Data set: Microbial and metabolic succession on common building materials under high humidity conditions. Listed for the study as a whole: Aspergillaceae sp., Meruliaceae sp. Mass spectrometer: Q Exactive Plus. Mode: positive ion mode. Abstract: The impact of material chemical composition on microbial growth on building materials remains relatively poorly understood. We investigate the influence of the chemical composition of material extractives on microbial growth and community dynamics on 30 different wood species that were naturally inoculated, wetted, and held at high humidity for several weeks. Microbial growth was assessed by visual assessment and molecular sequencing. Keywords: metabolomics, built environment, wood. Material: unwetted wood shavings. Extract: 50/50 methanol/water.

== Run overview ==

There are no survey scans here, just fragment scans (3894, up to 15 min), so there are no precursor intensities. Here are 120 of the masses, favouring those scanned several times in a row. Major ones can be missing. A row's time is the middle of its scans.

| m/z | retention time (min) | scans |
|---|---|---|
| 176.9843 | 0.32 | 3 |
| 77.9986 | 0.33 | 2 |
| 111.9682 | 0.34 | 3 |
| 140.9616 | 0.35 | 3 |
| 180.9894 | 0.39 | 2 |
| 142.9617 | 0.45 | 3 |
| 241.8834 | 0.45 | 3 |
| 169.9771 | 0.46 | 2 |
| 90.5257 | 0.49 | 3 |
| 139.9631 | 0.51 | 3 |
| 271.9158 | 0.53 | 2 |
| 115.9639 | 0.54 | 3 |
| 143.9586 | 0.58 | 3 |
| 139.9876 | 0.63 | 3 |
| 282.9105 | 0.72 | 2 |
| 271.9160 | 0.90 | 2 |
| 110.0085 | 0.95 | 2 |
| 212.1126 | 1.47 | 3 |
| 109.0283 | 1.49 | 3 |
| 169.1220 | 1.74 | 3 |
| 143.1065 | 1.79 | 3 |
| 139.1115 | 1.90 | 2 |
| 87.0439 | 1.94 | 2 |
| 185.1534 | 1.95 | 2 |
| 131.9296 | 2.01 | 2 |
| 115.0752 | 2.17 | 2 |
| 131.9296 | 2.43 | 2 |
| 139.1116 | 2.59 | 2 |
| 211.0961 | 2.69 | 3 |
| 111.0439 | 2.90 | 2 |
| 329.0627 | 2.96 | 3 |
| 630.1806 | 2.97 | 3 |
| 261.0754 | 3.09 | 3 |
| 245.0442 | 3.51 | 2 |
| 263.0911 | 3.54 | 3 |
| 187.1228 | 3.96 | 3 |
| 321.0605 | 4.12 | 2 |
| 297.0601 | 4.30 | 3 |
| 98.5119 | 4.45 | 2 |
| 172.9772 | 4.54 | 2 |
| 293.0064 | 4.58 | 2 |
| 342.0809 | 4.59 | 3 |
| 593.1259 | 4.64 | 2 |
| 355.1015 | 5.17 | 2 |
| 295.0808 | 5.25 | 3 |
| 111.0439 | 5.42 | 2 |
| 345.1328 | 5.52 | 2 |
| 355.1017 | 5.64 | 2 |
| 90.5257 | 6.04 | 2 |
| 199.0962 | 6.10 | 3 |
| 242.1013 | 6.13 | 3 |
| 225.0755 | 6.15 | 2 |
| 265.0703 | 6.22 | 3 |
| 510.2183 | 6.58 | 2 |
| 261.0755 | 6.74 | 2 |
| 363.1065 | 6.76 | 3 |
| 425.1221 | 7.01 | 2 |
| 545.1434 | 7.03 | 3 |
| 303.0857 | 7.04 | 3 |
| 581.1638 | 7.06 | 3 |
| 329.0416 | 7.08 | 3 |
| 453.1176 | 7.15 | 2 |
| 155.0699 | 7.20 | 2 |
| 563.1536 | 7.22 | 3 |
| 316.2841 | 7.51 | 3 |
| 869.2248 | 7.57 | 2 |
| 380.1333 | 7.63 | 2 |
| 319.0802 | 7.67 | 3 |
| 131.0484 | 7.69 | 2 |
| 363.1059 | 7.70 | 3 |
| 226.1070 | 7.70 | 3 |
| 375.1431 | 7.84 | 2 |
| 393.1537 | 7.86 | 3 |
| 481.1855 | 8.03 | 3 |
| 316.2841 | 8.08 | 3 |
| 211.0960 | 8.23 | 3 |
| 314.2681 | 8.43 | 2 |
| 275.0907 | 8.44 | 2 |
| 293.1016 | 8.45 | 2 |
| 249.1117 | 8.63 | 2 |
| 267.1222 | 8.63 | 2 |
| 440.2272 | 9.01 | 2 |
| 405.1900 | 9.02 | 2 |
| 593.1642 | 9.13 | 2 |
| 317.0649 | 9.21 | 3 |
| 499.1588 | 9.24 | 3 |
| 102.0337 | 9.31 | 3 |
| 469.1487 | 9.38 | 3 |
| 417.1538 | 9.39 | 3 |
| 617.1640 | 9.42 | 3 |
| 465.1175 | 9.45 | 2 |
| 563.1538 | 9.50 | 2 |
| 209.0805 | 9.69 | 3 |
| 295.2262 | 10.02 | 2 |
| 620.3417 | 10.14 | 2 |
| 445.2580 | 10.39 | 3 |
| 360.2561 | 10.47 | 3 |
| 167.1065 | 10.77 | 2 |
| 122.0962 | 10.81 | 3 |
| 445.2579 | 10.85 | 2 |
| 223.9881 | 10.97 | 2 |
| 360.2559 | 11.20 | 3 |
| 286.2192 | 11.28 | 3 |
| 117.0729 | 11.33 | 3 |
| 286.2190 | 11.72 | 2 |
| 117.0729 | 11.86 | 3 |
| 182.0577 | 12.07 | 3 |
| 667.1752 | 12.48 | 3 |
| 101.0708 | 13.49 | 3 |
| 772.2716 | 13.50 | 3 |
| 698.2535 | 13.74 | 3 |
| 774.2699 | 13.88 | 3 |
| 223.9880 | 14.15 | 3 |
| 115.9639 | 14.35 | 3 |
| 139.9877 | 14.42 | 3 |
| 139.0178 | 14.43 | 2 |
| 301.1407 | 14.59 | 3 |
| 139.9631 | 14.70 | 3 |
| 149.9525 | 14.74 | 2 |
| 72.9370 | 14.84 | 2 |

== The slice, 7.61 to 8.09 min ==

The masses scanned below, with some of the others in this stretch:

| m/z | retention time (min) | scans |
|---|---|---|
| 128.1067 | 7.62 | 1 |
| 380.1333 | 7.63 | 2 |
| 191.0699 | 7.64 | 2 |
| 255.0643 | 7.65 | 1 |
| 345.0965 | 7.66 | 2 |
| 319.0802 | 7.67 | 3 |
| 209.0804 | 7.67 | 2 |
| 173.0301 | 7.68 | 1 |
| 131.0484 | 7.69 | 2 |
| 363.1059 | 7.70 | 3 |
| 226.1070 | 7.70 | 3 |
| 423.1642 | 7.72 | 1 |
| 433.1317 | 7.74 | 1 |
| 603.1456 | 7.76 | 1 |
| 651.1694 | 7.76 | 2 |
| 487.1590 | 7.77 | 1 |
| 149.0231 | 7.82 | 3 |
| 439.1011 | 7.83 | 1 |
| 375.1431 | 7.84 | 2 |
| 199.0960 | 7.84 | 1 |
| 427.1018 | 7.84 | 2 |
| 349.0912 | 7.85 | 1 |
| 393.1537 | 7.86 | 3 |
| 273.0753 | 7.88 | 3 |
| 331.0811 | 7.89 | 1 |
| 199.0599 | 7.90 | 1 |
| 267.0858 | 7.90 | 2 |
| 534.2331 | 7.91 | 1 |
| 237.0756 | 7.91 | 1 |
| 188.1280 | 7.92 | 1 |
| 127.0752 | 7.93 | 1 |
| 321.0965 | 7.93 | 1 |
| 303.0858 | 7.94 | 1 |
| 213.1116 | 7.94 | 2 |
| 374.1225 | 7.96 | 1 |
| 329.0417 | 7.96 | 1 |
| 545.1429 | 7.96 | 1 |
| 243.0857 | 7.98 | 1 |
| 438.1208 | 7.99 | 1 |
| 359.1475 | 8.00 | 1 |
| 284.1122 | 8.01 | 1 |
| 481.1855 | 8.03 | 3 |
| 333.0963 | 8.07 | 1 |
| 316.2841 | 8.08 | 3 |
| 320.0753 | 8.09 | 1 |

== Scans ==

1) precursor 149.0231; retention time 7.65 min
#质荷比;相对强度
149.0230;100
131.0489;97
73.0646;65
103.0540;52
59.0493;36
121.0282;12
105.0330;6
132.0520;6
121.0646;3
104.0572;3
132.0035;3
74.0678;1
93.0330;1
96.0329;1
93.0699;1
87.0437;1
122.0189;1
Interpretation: Best ion formula, uncertain: C8H5O3+. May be an in-source fragment. Some main peaks are unassigned, so the spectrum may be mixed.

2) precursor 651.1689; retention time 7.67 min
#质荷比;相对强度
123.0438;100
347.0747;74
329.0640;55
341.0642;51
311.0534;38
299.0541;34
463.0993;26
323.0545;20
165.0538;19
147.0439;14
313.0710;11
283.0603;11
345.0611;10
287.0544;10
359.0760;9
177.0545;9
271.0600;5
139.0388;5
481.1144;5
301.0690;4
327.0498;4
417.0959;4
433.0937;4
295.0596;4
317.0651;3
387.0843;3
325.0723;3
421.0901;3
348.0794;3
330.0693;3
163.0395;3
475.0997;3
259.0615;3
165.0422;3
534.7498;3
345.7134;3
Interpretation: Best ion formula, uncertain: C33H31O14+. (p = 0.51).
Peak assignments:
359.0760 C18H15O8+
347.0747 C17H15O8+
345.0611 C17H13O8+
341.0642 C18H13O7+
329.0640 C17H13O7+
323.0545 C18H11O6+
313.0710 C17H13O6+
311.0534 C17H11O6+
301.0690 C16H13O6+
299.0541 C16H11O6+
287.0544 C15H11O6+
283.0603 C16H11O5+
271.0600 C15H11O5+
177.0545 C10H9O3+
165.0538 C9H9O3+
147.0439 C9H7O2+
139.0388 C7H7O3+
123.0438 C7H7O2+

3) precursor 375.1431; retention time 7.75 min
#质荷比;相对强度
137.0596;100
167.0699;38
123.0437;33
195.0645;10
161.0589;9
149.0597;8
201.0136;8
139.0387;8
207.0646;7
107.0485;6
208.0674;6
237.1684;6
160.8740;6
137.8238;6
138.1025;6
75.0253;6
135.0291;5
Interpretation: Ion C20H23O7+, likely [M+H]+ of C20H22O7; structure open. (p = 0.96).
Peak assignments:
207.0646 C11H11O4+
195.0645 C10H11O4+
167.0699 C9H11O3+
161.0589 C10H9O2+
149.0597 C9H9O2+
139.0387 C7H7O3+
137.0596 C8H9O2+
135.0291 C4H7O5+
123.0437 C7H7O2+
107.0485 C7H7O+

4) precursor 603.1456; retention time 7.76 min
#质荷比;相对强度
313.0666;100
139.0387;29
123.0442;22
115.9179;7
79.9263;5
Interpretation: Ion formula C30H28NaO12+; adduct and structure open. (p = 0.94).
Peak assignments:
313.0666 C15H14NaO6+
139.0387 C7H7O3+
123.0442 C7H7O2+

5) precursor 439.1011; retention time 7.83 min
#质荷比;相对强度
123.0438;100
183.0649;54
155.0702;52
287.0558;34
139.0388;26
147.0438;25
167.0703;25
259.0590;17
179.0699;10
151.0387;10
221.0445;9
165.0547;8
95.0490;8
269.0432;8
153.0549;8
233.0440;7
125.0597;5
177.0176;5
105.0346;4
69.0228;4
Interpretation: Ranked ion formulas (unconfirmed): C23H19O9+ 0.80. Under C23H19O9+: peaks explained: 287.0558 C15H11O6+, 269.0432 C15H9O5+, 259.0590 C14H11O5+, 233.0440 C12H9O5+, 221.0445 C11H9O5+, 183.0649 C9H11O4+, 179.0699 C10H11O3+, 177.0176 C9H5O4+, 167.0703 C9H11O3+, 165.0547 C9H9O3+, 155.0702 C8H11O3+, 153.0549 C8H9O3+, 151.0387 C8H7O3+, 147.0438 C9H7O2+, 139.0388 C7H7O3+, 125.0597 C7H9O2+, 123.0438 C7H7O2+, 95.0490 C6H7O+.

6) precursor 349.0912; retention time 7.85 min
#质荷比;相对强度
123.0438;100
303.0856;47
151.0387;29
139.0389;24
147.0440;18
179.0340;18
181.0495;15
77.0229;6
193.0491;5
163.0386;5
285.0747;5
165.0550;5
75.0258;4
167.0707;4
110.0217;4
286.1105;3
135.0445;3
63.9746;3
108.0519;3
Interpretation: Ion C17H17O8+, likely [M+H]+ of C17H16O8; structure open. (p = 0.98).
Peak assignments:
303.0856 C16H15O6+
285.0747 C16H13O5+
193.0491 C10H9O4+
181.0495 C9H9O4+
179.0340 C9H7O4+
165.0550 C9H9O3+
163.0386 C9H7O3+
151.0387 C8H7O3+
147.0440 C9H7O2+
139.0389 C7H7O3+
123.0438 C7H7O2+
77.0229 C2H5O3+
Possible structures for C17H16O8 [M+H]+ (probability):
O=C(O)Cc1c(O)cc(O)c2c1OC(c1ccc(O)c(O)c1)C(O)C2: 0.35
O=C(O)Cc1c(O)cc2c(c1O)CC(O)C(c1ccc(O)c(O)c1)O2: 0.08
not listed: 0.57

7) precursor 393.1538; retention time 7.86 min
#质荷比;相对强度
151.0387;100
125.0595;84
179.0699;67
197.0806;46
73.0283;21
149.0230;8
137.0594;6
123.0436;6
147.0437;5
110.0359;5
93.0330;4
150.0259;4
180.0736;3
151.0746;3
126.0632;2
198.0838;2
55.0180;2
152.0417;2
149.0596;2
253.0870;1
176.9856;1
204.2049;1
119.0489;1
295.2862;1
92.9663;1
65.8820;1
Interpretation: Ion formula C20H25O8+; adduct and structure open. (p = 1.00). Class: Organooxygen compounds.
Peak assignments:
197.0806 C10H13O4+
179.0699 C10H11O3+
151.0387 C8H7O3+
149.0230 C8H5O3+
147.0437 C9H7O2+
137.0594 C8H9O2+
125.0595 C7H9O2+
123.0436 C7H7O2+
93.0330 C6H5O+
73.0283 C3H5O2+

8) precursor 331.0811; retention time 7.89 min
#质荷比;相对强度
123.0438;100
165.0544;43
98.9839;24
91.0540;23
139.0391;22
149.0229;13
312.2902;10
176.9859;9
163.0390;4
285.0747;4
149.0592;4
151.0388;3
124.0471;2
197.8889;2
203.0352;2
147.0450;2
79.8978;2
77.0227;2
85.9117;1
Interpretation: Ion formula C17H15O7+; adduct and structure open. (p = 0.98).
Peak assignments:
165.0544 C9H9O3+
163.0390 C9H7O3+
149.0229 C8H5O3+
139.0391 C7H7O3+
123.0438 C7H7O2+
91.0540 C7H7+

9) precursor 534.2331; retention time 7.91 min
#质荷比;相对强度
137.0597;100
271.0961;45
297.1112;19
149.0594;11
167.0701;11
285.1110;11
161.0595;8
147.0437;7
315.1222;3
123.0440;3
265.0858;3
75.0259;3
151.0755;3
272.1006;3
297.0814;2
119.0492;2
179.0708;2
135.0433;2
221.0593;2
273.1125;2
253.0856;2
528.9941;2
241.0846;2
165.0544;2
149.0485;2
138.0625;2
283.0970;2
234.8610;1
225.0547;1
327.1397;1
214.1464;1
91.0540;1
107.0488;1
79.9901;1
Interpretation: Ion C27H36NO10+, likely [M+NH4]+ of C27H32O10; structure open. (p = 0.98). Class: Dibenzylbutane lignans.
Peak assignments:
297.1112 C18H17O4+
285.1110 C17H17O4+
271.0961 C16H15O4+
167.0701 C9H11O3+
161.0595 C10H9O2+
149.0594 C9H9O2+
147.0437 C9H7O2+
137.0597 C8H9O2+
Possible structures for C27H32O10 [M+NH4]+ (probability):
COc1cc(C(O)C(CO)Oc2ccc(C(O)C(CO)c3ccc(O)c(OC)c3)cc2OC)ccc1O: 0.44
COc1cc(C(O)C(CO)Oc2ccc(C(O)C(CO)Oc3ccccc3OC)cc2OC)ccc1O: 0.06
not listed: 0.50

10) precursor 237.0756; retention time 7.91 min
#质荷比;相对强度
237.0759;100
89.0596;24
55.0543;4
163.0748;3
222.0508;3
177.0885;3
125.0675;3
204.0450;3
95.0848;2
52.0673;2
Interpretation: Best ion formula, uncertain: C12H13O5+. (p = 0.68).
Peak assignments:
237.0759 C12H13O5+ (precursor)
163.0748 C10H11O2+
89.0596 C4H9O2+
55.0543 C4H7+
Possible structures for C12H12O5 [M+H]+ (probability):
COc1cc(OC)c2c(c1)OC1OC3OC3C21: 0.12
3,5,7-trihydroxy-2-propan-2-ylchromen-4-one, CC(C)c1oc2cc(O)cc(O)c2c(=O)c1O: 0.05
Stellatin, COc1cc2oc(C)cc(=O)c2c(O)c1OC: 0.04
not listed: 0.79

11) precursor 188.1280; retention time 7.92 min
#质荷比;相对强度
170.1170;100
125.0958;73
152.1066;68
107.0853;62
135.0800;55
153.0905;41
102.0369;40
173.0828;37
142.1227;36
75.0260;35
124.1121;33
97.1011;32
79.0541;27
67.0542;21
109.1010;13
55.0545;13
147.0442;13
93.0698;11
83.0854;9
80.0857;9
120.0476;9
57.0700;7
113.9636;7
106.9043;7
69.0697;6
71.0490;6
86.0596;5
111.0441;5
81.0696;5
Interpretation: Ion C9H18NO3+, likely [M+H]+ of C9H17NO3; structure open. (p = 0.94).
Peak assignments:
170.1170 C9H16NO2+
153.0905 C9H13O2+
152.1066 C9H14NO+
142.1227 C8H16NO+
135.0800 C9H11O+
125.0958 C8H13O+
124.1121 C8H14N+
111.0441 C6H7O2+
109.1010 C8H13+
107.0853 C8H11+
97.1011 C7H13+
93.0698 C7H9+
86.0596 C4H8NO+
83.0854 C6H11+
81.0696 C6H9+
79.0541 C6H7+
71.0490 C4H7O+
69.0697 C5H9+
67.0542 C5H7+
57.0700 C4H9+
55.0545 C4H7+
Possible structures for C9H17NO3 [M+H]+ (probability):
9-amino-9-oxononanoic acid, NC(=O)CCCCCCCC(=O)O: 0.52
8-amino-7-oxononanoic acid, CC(N)C(=O)CCCCCC(=O)O: 0.07
8-amino-2-methyl-8-oxooctanoic acid, CC(CCCCCC(N)=O)C(=O)O: 0.05
not listed: 0.36

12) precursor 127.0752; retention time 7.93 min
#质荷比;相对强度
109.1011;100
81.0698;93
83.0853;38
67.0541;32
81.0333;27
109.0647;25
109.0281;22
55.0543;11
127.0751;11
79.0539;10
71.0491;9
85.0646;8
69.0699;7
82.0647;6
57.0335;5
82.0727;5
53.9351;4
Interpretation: Ion C7H11O2+, likely [M+H]+ of C7H10O2; structure open. (p = 0.85).
Peak assignments:
127.0751 C7H11O2+ (precursor)
109.0647 C7H9O+
85.0646 C5H9O+
83.0853 C6H11+
81.0698 C6H9+
81.0333 C5H5O+
79.0539 C6H7+
71.0491 C4H7O+
69.0699 C5H9+
67.0541 C5H7+
57.0335 C3H5O+
55.0543 C4H7+

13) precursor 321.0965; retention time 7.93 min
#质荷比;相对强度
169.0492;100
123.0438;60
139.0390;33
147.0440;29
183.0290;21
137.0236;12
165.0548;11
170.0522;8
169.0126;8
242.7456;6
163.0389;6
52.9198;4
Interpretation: Ion C16H17O7+, likely [M+H]+ of C16H16O7; structure open. (p = 0.99).
Peak assignments:
183.0290 C8H7O5+
169.0492 C8H9O4+
169.0126 C7H5O5+
165.0548 C9H9O3+
163.0389 C9H7O3+
147.0440 C9H7O2+
139.0390 C7H7O3+
137.0236 C7H5O3+
123.0438 C7H7O2+

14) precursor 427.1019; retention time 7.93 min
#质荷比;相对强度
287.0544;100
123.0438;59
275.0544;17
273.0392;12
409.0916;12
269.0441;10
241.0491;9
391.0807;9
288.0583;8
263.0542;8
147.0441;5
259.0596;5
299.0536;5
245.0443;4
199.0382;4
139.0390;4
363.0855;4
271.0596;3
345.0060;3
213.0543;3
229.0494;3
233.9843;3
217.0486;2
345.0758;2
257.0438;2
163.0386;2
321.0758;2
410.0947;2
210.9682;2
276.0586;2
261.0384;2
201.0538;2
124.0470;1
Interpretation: Ion formula C22H19O9+; adduct and structure open. (p = 0.99).
Peak assignments:
409.0916 C22H17O8+
391.0807 C22H15O7+
299.0536 C16H11O6+
287.0544 C15H11O6+
275.0544 C14H11O6+
273.0392 C14H9O6+
269.0441 C15H9O5+
263.0542 C13H11O6+
259.0596 C14H11O5+
245.0443 C13H9O5+
241.0491 C14H9O4+
147.0441 C9H7O2+
123.0438 C7H7O2+

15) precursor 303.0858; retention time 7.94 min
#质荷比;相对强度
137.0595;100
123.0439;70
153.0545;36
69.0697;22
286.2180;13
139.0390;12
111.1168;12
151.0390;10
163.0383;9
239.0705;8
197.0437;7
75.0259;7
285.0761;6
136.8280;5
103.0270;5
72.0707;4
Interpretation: Ion C16H15O6+, likely [M+H]+ of C16H14O6; structure open. (p = 0.96).
Peak assignments:
285.0761 C16H13O5+
239.0705 C15H11O3+
197.0437 C9H9O5+
163.0383 C9H7O3+
153.0545 C8H9O3+
151.0390 C8H7O3+
139.0390 C7H7O3+
137.0595 C8H9O2+
123.0439 C7H7O2+
69.0697 C5H9+

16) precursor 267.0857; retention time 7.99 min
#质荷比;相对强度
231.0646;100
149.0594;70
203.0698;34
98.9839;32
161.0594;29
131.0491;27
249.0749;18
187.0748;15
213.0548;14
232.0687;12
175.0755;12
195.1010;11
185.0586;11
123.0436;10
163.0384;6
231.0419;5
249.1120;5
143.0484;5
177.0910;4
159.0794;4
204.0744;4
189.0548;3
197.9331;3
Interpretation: Ion formula C13H15O6+; adduct and structure open. (p = 1.00).
Peak assignments:
249.0749 C13H13O5+
231.0646 C13H11O4+
213.0548 C13H9O3+
203.0698 C12H11O3+
195.1010 C11H15O3+
187.0748 C12H11O2+
185.0586 C12H9O2+
177.0910 C11H13O2+
175.0755 C11H11O2+
163.0384 C9H7O3+
161.0594 C10H9O2+
149.0594 C9H9O2+
143.0484 C10H7O+
131.0491 C9H7O+
123.0436 C7H7O2+

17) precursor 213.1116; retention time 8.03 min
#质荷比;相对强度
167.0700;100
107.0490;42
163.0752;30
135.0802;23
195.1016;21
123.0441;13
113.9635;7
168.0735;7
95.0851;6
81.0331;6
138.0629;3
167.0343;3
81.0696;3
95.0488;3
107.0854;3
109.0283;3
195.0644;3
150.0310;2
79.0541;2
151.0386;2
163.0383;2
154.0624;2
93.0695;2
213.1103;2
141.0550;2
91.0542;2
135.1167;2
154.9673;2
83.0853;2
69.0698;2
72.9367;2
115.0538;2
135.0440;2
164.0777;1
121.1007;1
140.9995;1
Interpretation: Ion formula C11H17O4+; adduct and structure open. (p = 1.00).
Peak assignments:
213.1103 C11H17O4+ (precursor)
195.1016 C11H15O3+
167.0700 C9H11O3+
163.0752 C10H11O2+
135.0802 C9H11O+
123.0441 C7H7O2+
107.0490 C7H7O+
95.0851 C7H11+
81.0331 C5H5O+

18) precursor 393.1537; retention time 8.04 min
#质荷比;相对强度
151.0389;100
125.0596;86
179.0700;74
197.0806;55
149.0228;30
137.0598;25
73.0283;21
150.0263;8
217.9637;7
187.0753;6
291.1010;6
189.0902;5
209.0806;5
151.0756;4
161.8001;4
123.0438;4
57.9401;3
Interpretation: Ion formula C20H25O8+; adduct and structure open. (p = 1.00).
Peak assignments:
291.1010 C19H15O3+
209.0806 C11H13O4+
197.0806 C10H13O4+
189.0902 C12H13O2+
187.0753 C12H11O2+
179.0700 C10H11O3+
151.0756 C9H11O2+
151.0389 C8H7O3+
149.0228 C8H5O3+
137.0598 C8H9O2+
125.0596 C7H9O2+
123.0438 C7H7O2+
73.0283 C3H5O2+

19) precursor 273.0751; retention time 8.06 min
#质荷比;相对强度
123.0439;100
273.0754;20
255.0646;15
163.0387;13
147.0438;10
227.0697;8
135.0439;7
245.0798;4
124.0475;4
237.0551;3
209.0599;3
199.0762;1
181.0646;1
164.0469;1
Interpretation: Ion C15H13O5+, likely [M+H]+ of C15H12O5; structure open. (p = 0.86).
Peak assignments:
273.0754 C15H13O5+ (precursor)
255.0646 C15H11O4+
245.0798 C14H13O4+
227.0697 C14H11O3+
163.0387 C9H7O3+
147.0438 C9H7O2+
135.0439 C8H7O2+
123.0439 C7H7O2+

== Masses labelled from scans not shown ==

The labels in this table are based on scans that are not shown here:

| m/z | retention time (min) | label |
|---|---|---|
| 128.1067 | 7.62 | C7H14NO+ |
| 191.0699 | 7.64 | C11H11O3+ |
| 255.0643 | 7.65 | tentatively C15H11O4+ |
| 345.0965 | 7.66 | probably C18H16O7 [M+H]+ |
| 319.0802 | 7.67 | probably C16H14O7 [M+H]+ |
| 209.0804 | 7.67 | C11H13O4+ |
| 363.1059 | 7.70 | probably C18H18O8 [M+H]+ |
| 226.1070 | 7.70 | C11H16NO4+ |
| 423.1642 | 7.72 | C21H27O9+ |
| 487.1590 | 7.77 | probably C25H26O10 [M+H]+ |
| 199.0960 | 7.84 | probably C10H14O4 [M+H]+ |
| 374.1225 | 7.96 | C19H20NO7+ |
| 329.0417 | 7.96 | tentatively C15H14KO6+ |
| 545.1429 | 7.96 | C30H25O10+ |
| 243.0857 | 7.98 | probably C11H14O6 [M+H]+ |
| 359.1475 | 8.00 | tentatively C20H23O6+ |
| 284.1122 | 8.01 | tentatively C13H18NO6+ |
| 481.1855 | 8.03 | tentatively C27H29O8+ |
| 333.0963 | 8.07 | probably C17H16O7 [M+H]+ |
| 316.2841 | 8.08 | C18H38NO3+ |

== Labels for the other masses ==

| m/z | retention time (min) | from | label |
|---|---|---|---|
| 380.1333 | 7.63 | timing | probably [M+NH4]+ of the molecule that gives 363.1059 (C18H18O8) |
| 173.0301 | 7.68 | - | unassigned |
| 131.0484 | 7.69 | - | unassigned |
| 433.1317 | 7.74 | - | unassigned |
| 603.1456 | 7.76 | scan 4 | C30H28NaO12+ |
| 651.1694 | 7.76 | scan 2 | tentatively C33H31O14+ |
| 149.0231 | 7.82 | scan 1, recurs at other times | tentatively C8H5O3+ (the spectrum may be mixed) (perhaps background, or a peak's tail) |
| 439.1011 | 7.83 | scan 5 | unassigned |
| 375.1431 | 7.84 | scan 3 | probably C20H22O7 [M+H]+ |
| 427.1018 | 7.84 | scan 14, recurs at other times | C22H19O9+ (perhaps background, or a peak's tail) |
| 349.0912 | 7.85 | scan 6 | probably C17H16O8 [M+H]+ |
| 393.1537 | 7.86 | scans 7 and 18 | C20H25O8+ |
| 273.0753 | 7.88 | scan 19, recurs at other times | probably C15H12O5 [M+H]+ (perhaps background, or a peak's tail) |
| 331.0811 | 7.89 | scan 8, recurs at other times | C17H15O7+ (perhaps background, or a peak's tail) |
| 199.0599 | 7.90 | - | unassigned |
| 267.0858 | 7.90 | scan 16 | C13H15O6+ |
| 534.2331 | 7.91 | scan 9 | probably C27H32O10 [M+NH4]+ |
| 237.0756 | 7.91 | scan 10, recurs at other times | tentatively C12H13O5+ (perhaps background, or a peak's tail) |
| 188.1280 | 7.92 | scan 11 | probably C9H17NO3 [M+H]+ |
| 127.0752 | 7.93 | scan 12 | probably C7H10O2 [M+H]+ |
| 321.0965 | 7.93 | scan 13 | probably C16H16O7 [M+H]+ |
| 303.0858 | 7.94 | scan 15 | probably C16H14O6 [M+H]+ |
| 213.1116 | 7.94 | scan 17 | C11H17O4+ |
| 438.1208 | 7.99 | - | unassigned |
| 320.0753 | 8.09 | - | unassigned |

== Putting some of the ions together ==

- At 7.70 min, 2 masses probably come from one molecule, C18H18O8: 363.1059 [M+H]+ and 380.1333 [M+NH4]+.